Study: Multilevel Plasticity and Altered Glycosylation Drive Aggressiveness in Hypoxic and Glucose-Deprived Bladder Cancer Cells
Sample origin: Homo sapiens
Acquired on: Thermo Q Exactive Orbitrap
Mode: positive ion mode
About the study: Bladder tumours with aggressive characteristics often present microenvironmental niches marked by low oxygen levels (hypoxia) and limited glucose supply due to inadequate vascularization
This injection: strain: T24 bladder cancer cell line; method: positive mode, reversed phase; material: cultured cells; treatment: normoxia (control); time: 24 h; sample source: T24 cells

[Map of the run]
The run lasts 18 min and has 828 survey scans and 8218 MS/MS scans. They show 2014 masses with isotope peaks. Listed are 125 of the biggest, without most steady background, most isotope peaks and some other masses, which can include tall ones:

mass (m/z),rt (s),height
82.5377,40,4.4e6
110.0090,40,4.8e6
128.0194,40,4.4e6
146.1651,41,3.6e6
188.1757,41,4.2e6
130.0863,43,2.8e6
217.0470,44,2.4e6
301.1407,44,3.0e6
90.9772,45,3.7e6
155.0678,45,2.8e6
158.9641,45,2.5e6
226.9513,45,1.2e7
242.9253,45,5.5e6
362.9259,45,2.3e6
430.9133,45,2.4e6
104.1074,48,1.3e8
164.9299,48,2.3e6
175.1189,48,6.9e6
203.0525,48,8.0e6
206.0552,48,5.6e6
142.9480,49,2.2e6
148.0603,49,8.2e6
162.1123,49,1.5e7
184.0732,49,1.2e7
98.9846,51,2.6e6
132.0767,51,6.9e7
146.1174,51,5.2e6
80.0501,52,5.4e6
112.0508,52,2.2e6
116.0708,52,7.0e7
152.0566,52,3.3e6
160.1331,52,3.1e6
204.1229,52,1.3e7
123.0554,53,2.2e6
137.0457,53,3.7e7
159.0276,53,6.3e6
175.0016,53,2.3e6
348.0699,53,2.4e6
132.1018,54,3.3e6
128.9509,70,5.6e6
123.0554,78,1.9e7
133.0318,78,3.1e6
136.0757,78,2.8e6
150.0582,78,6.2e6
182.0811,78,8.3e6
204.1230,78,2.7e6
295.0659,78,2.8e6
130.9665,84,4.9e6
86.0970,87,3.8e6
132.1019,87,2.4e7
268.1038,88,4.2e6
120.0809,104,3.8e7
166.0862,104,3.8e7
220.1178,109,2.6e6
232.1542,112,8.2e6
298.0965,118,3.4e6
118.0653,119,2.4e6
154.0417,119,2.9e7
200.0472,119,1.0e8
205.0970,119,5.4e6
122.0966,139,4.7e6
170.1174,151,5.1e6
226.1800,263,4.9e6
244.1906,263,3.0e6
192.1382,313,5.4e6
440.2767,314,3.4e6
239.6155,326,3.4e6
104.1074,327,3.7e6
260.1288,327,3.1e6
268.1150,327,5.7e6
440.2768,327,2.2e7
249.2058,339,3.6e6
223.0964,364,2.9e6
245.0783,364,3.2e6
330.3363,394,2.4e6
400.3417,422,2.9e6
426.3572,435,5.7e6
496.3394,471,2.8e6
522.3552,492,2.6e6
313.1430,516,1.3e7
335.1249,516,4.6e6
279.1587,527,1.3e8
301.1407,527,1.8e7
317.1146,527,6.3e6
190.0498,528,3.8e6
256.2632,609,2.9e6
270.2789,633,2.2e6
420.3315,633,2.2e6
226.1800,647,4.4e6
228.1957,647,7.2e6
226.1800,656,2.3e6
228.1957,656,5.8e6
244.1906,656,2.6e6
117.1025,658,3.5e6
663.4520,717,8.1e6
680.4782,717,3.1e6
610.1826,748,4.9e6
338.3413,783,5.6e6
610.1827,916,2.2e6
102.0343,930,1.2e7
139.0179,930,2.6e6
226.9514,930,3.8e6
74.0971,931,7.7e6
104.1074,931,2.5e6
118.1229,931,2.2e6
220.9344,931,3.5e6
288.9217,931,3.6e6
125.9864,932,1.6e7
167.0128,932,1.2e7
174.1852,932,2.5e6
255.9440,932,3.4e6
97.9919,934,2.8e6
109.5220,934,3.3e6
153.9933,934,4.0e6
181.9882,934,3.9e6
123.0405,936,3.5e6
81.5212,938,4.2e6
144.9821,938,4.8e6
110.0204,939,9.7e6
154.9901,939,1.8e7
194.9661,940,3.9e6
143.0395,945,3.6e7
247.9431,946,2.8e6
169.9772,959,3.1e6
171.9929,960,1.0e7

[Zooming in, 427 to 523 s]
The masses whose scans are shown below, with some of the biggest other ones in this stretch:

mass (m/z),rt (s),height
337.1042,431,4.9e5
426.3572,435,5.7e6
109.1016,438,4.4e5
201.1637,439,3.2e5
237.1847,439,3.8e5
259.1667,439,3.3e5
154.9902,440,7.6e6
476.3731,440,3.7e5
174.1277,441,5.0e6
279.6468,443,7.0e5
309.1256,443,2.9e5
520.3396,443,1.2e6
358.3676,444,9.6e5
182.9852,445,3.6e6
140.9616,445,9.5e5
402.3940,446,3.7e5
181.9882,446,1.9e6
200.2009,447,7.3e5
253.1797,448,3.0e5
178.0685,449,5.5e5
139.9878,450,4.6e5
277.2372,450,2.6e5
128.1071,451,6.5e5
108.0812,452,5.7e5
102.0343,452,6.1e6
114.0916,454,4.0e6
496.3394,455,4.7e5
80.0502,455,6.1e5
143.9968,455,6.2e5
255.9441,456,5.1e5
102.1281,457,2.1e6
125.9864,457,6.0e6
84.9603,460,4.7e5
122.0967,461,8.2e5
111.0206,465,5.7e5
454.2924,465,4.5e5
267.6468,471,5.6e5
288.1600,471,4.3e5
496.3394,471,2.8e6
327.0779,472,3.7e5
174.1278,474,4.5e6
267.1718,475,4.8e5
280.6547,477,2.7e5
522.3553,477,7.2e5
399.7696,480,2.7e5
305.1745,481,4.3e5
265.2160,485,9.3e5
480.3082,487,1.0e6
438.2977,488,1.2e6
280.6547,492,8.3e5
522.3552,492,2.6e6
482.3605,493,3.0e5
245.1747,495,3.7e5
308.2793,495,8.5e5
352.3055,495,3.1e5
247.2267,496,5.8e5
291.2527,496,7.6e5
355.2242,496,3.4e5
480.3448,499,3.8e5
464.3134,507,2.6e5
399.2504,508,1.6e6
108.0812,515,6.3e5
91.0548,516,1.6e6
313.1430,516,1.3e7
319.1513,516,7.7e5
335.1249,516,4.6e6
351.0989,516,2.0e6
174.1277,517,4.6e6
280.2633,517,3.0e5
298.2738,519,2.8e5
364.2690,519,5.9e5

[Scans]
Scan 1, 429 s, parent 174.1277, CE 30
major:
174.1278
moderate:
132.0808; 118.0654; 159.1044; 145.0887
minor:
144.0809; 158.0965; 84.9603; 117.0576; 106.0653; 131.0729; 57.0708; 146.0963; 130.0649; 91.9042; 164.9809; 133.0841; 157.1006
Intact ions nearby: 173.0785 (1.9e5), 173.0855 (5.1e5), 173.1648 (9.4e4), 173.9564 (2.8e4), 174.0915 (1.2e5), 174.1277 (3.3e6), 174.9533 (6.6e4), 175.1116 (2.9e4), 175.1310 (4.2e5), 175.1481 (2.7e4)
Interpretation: [M+H]+ of C12H15N, probably 2,2,4-Trimethyl-1,2-dihydroquinoline, CC1=CC(C)(C)Nc2ccccc21. Likely class: Quinolines and derivatives.
Ranked candidates for C12H15N [M+H]+: 2,2,4-Trimethyl-1,2-dihydroquinoline, CC1=CC(C)(C)Nc2ccccc21 (88%); other (12%)
Peak formulas, by exact mass: 174.1278 C12H16N+ precursor; 159.1044 C11H13N+•; 158.0965 C11H12N+ loss of CH4; 145.0887 C10H11N+•; 144.0809 C10H10N+ loss of C2H6; 132.0808 C9H10N+ loss of C3H6; 118.0654 C8H8N+ loss of C4H8; 106.0653 C7H8N+ loss of C5H8; 57.0708 C4H9+

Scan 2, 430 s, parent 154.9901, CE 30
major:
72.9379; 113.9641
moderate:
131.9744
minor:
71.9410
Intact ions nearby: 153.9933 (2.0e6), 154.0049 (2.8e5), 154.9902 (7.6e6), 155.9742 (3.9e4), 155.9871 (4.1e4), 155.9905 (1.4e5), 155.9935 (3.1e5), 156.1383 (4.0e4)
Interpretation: Reads as inorganic or metal-containing ion.

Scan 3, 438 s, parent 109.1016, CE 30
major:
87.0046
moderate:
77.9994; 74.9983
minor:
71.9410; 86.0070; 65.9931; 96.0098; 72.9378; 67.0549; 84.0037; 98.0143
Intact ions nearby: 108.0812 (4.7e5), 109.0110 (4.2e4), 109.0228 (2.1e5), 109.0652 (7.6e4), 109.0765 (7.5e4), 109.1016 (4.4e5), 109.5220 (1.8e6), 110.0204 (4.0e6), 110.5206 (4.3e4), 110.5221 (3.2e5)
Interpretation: Best ion formula, uncertain: C8H13+. May be an in-source fragment. Much of the strong signal is not assigned to this ion. The spectrum may be mixed.

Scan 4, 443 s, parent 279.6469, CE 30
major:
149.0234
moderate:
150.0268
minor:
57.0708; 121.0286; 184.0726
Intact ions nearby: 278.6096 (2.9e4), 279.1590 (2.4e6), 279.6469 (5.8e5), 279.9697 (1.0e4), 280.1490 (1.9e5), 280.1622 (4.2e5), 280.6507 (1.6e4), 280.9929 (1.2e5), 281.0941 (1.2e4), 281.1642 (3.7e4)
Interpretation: Reads as multiply charged ion. Another ion of the same compound would help confirm this. The spectrum may be mixed.

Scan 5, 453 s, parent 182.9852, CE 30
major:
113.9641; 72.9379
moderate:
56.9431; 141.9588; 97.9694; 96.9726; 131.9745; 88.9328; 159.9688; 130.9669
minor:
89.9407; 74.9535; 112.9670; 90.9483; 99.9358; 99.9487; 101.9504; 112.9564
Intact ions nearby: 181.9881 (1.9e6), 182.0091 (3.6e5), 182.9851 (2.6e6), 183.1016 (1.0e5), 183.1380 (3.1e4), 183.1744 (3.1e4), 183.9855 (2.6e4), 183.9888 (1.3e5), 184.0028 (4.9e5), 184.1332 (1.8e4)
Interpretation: Reads as inorganic or metal-containing ion.

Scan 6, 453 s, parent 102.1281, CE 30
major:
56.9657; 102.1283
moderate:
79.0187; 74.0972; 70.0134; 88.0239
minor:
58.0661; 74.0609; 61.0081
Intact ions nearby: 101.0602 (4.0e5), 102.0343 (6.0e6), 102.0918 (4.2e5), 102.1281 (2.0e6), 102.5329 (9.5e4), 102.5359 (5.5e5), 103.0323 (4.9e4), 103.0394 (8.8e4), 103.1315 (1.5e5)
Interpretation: Best ion formula, uncertain: C6H16N+. This spectrum alone may not be enough to confirm it. Much of the strong signal is not assigned to this ion. The spectrum may be mixed.

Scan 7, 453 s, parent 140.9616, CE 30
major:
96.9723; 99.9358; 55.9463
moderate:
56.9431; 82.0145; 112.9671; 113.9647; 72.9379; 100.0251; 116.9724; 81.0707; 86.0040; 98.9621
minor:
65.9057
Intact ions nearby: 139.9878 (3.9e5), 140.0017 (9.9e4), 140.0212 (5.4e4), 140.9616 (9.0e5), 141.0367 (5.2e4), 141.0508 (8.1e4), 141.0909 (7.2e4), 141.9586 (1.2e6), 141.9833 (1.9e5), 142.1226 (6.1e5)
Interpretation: Reads as inorganic or metal-containing ion.

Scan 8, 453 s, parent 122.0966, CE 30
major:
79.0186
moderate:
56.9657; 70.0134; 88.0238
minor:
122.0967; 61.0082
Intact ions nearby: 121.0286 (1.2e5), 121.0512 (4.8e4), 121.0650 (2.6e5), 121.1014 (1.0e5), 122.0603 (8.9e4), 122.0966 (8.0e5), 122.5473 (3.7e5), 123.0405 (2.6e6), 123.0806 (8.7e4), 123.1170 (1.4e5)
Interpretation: Best ion formula, uncertain: C8H12N+. This spectrum alone may not be enough to confirm it. Much of the strong signal is not assigned to this ion.

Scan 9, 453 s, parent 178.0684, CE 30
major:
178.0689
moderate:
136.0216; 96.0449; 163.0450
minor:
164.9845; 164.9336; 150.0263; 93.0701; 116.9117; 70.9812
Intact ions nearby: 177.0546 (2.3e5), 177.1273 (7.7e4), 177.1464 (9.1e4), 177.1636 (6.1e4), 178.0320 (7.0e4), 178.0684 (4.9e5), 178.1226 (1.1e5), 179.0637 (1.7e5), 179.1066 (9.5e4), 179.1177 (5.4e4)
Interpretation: Composition C10H12NS+; not identified further.

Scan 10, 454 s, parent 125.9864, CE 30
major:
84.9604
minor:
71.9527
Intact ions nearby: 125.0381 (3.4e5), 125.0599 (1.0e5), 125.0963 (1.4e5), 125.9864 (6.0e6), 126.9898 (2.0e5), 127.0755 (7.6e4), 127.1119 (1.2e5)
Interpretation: Reads as inorganic or metal-containing ion.

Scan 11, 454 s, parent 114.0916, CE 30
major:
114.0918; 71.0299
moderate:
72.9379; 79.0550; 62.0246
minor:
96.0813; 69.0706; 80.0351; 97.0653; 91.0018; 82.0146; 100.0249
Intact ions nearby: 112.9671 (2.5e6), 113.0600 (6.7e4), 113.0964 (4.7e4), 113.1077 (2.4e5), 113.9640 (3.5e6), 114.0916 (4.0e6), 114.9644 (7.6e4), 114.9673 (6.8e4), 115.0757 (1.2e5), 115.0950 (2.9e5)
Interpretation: Composition C6H12NO+; not identified further.

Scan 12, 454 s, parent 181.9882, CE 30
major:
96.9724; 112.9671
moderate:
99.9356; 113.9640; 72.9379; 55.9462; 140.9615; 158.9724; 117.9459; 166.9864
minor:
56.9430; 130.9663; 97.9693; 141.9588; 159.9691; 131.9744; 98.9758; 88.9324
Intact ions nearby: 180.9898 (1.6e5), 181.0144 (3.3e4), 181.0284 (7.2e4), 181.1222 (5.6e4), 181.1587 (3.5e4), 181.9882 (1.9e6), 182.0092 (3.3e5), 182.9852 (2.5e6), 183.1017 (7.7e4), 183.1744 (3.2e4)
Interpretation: Reads as inorganic or metal-containing ion.

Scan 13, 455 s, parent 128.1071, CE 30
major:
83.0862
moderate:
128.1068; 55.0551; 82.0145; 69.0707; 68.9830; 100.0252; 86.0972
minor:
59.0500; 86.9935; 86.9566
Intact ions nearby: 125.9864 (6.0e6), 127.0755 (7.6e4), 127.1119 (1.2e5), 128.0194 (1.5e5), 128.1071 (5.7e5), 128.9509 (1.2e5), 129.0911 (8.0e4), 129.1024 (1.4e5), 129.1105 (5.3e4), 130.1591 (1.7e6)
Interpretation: Best ion formula, uncertain: C7H14NO+.
Ranked candidates for C7H13NO [M+H]+: N-Cyclohexylformamide, O=CNC1CCCCC1 (29%); Cyclohexanecarboxamide, NC(=O)C1CCCCC1 (5%); other (66%)
Peak formulas, by exact mass: 128.1068 C7H14NO+ precursor; 86.0972 C5H12N+ loss of C2H2O; 83.0862 C6H11+ loss of CH3NO; 69.0707 C5H9+ loss of C2H5NO; 59.0500 C3H7O+ loss of C4H7N; 55.0551 C4H7+ loss of C3H7NO

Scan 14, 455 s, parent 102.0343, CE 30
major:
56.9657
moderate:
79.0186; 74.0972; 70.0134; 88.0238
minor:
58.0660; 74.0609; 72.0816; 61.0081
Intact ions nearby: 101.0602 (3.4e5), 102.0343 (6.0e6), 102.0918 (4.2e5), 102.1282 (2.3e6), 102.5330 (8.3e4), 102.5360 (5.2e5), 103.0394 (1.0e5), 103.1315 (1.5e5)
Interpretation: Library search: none. Formula: undetermined.

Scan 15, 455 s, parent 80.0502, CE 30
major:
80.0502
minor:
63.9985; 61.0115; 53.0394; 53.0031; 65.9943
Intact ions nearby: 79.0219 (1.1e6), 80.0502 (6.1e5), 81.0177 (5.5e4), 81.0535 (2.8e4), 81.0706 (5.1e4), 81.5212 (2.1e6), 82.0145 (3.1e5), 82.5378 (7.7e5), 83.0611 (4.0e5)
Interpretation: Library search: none. Formula: undetermined. Neutral losses: HCN to 53.0394. Low-mass fragments fit 53.0394 C4H5+.

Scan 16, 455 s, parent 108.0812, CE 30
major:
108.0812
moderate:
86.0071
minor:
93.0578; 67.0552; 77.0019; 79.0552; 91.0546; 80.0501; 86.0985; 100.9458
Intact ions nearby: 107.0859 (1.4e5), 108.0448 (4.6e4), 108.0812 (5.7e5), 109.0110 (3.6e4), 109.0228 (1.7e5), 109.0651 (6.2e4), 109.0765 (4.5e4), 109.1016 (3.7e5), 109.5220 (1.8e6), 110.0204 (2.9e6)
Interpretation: Composition C7H10N+; not identified further. A better scan would help confirm this.

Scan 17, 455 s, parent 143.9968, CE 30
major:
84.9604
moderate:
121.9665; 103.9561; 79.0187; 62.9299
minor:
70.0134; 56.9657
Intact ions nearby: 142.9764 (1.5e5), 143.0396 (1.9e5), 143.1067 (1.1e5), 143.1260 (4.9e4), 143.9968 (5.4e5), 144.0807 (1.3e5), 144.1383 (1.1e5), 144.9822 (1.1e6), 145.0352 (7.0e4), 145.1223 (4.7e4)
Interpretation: Reads as inorganic or metal-containing ion.

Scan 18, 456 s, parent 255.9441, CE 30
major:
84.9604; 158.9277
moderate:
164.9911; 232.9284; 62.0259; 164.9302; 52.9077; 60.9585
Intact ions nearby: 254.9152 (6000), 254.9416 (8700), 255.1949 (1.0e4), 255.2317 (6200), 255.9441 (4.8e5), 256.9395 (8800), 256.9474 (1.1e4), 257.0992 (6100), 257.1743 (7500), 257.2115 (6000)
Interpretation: Reads as inorganic or metal-containing ion.

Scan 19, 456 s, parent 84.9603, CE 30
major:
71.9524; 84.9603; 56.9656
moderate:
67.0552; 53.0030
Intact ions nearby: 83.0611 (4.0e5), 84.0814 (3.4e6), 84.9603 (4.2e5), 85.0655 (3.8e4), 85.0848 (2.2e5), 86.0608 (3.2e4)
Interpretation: Reads as inorganic or metal-containing ion.

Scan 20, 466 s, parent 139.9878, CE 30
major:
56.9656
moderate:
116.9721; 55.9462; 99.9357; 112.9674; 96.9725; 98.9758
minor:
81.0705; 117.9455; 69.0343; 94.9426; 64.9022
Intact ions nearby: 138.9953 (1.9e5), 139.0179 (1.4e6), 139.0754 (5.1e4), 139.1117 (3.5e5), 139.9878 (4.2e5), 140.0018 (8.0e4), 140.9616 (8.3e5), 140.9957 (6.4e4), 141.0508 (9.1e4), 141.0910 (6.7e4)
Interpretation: Reads as inorganic or metal-containing ion.

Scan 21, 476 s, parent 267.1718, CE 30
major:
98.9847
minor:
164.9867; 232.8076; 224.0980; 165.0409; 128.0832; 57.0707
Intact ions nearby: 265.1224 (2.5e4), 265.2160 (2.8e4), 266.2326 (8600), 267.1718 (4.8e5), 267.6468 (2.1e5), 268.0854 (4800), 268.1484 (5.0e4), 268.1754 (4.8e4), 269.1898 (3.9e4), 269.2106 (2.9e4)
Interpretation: C12H28O4P+; most likely C12H27O4P as [M+H]+. No structure assigned.
Ranked candidates for C12H27O4P [M+H]+: Tributyl phosphate, CCCCOP(=O)(OCCCC)OCCCC (47%); Triisobutyl phosphate, CC(C)COP(=O)(OCC(C)C)OCC(C)C (5%); other (48%)
Peak formulas, by exact mass: 98.9847 H4O4P+

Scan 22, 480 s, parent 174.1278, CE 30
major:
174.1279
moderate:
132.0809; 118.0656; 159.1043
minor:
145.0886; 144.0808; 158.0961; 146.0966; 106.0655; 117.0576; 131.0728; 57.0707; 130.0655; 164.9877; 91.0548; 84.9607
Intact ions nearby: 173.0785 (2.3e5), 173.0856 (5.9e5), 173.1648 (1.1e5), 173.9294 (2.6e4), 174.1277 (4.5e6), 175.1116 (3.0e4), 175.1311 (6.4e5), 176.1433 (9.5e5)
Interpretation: [M+H]+ of C12H15N, probably 2,2,4-Trimethyl-1,2-dihydroquinoline, CC1=CC(C)(C)Nc2ccccc21. Likely class: Quinolines and derivatives.
Ranked candidates for C12H15N [M+H]+: 2,2,4-Trimethyl-1,2-dihydroquinoline, CC1=CC(C)(C)Nc2ccccc21 (88%); other (12%)
Peak formulas, by exact mass: 174.1279 C12H16N+ precursor; 159.1043 C11H13N+•; 158.0961 C11H12N+ loss of CH4; 146.0966 C10H12N+ loss of C2H4; 145.0886 C10H11N+•; 144.0808 C10H10N+ loss of C2H6; 132.0809 C9H10N+ loss of C3H6; 118.0656 C8H8N+ loss of C4H8; 106.0655 C7H8N+ loss of C5H8

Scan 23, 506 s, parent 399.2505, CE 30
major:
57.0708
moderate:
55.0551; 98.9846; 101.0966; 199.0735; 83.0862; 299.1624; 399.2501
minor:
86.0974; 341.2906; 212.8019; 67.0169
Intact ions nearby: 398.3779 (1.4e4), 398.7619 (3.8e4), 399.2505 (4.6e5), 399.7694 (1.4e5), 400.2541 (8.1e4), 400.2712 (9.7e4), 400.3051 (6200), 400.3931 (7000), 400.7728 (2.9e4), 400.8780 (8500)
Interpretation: Composition C18H40O7P+; not identified further. Likely class: Organic phosphoric acids and derivatives.
Peak formulas, by exact mass: 399.2501 C18H40O7P+ precursor; 299.1624 C12H28O6P+; 199.0735 C6H16O5P+; 101.0966 C6H13O+; 98.9846 H4O4P+; 83.0862 C6H11+; 57.0708 C4H9+; 55.0551 C4H7+

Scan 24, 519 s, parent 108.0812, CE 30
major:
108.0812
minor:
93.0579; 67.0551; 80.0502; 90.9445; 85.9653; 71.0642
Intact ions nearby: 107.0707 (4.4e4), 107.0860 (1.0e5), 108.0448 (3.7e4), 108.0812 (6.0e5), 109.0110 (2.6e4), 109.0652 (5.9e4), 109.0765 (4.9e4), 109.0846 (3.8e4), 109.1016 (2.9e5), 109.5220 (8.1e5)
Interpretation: Composition C7H10N+; not identified further.
Peak formulas, by exact mass: 108.0812 C7H10N+ precursor; 93.0579 C6H7N+•; 80.0502 C5H6N+ loss of C2H4; 67.0551 C5H7+ loss of C2H3N

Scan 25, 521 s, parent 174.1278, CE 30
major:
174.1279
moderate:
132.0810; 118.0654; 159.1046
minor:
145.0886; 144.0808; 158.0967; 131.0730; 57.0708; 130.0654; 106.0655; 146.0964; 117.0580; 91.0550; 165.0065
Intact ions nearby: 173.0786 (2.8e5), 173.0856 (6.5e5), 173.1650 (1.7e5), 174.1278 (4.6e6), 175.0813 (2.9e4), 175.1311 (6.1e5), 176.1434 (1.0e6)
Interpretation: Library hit: 2,2,4-Trimethyl-1,2-dihydroquinoline; C12H15N; [M+H]+; CC1=CC(C)(C)Nc2ccccc21.
Peak formulas, by exact mass: 174.1279 C12H16N+ precursor; 159.1046 C11H13N+•; 158.0967 C11H12N+ loss of CH4; 145.0886 C10H11N+•; 144.0808 C10H10N+ loss of C2H6; 132.0810 C9H10N+ loss of C3H6; 118.0654 C8H8N+ loss of C4H8

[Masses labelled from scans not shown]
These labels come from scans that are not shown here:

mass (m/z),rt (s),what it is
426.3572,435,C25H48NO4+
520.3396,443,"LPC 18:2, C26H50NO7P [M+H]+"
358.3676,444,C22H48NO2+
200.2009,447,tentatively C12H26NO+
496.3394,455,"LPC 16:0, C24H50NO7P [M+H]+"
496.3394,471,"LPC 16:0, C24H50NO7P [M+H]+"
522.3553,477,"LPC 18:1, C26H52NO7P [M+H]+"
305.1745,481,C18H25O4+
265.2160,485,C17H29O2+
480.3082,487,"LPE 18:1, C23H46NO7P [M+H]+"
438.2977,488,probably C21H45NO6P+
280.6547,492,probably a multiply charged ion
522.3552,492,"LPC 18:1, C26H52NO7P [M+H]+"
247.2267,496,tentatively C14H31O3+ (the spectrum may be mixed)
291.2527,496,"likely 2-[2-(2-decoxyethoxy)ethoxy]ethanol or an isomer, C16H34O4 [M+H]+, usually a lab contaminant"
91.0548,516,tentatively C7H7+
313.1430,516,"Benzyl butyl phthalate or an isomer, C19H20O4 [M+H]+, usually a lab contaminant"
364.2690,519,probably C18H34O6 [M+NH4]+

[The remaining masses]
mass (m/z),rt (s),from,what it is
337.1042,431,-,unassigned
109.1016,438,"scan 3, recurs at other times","tentatively C8H13+ (the spectrum may be mixed) (perhaps background, or a peak's tail)"
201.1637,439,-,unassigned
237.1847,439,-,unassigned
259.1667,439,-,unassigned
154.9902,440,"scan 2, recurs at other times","probably an inorganic or metal-containing ion (perhaps background, or a peak's tail)"
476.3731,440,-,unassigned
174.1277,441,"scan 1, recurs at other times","likely 2,2,4-Trimethyl-1,2-dihydroquinoline, C12H15N [M+H]+, usually a lab contaminant (perhaps background, or a peak's tail)"
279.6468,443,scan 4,probably a multiply charged ion
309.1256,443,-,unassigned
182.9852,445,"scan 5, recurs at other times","probably an inorganic or metal-containing ion (perhaps background, or a peak's tail)"
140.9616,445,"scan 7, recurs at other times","probably an inorganic or metal-containing ion (perhaps background, or a peak's tail)"
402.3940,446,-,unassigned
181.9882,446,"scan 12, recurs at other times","probably an inorganic or metal-containing ion (perhaps background, or a peak's tail)"
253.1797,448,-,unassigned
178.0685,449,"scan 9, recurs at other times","probably C10H12NS+ (perhaps background, or a peak's tail)"
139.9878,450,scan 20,probably an inorganic or metal-containing ion
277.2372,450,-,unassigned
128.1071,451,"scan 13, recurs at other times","tentatively C7H14NO+ (perhaps background, or a peak's tail)"
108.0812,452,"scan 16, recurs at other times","probably C7H10N+ (perhaps background, or a peak's tail)"
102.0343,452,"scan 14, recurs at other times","unassigned (perhaps background, or a peak's tail)"
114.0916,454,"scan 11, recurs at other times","probably C6H12NO+ (perhaps background, or a peak's tail)"
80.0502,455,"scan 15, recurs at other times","unassigned (perhaps background, or a peak's tail)"
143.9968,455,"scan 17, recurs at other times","probably an inorganic or metal-containing ion (perhaps background, or a peak's tail)"
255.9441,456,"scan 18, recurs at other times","probably an inorganic or metal-containing ion (perhaps background, or a peak's tail)"
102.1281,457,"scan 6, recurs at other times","tentatively C6H16N+ (the spectrum may be mixed) (perhaps background, or a peak's tail)"
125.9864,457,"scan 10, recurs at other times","probably an inorganic or metal-containing ion (perhaps background, or a peak's tail)"
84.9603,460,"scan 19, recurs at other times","probably an inorganic or metal-containing ion (perhaps background, or a peak's tail)"
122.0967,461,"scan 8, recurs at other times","tentatively C8H12N+ (the spectrum may be mixed) (perhaps background, or a peak's tail)"
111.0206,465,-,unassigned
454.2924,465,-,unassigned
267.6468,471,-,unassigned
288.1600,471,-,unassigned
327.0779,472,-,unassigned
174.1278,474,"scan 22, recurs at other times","likely 2,2,4-Trimethyl-1,2-dihydroquinoline, C12H15N [M+H]+, usually a lab contaminant (perhaps background, or a peak's tail)"
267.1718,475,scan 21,probably C12H27O4P [M+H]+
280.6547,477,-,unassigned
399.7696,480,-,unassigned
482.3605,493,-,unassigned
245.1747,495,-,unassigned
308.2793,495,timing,"probably [M+NH4]+ of the molecule that gives 291.2527 (likely 2-[2-(2-decoxyethoxy)ethoxy]ethanol or an isomer), usually a lab contaminant"
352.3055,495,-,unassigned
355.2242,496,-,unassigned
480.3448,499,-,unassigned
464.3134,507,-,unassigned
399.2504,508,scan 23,C18H40O7P+
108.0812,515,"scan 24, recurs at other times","C7H10N+ (perhaps background, or a peak's tail)"
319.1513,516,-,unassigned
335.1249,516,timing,"probably [M+Na]+ of the molecule that gives 313.1430 (Benzyl butyl phthalate or an isomer), usually a lab contaminant"
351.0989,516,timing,"probably [M+K]+ of the molecule that gives 313.1430 (Benzyl butyl phthalate or an isomer), usually a lab contaminant"
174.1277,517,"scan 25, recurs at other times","putatively 2,2,4-Trimethyl-1,2-dihydroquinoline, C12H15N [M+H]+, usually a lab contaminant (perhaps background, or a peak's tail)"
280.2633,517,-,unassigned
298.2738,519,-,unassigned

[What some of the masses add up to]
- At 496 s, 2 masses probably come from one molecule, likely 2-[2-(2-decoxyethoxy)ethoxy]ethanol or an isomer (C16H34O4), usually a lab contaminant: 291.2527 [M+H]+ and 308.2793 [M+NH4]+.
- At 516 s, 3 masses probably come from one molecule, Benzyl butyl phthalate or an isomer (C19H20O4), usually a lab contaminant: 313.1430 [M+H]+, 335.1249 [M+Na]+ and 351.0989 [M+K]+.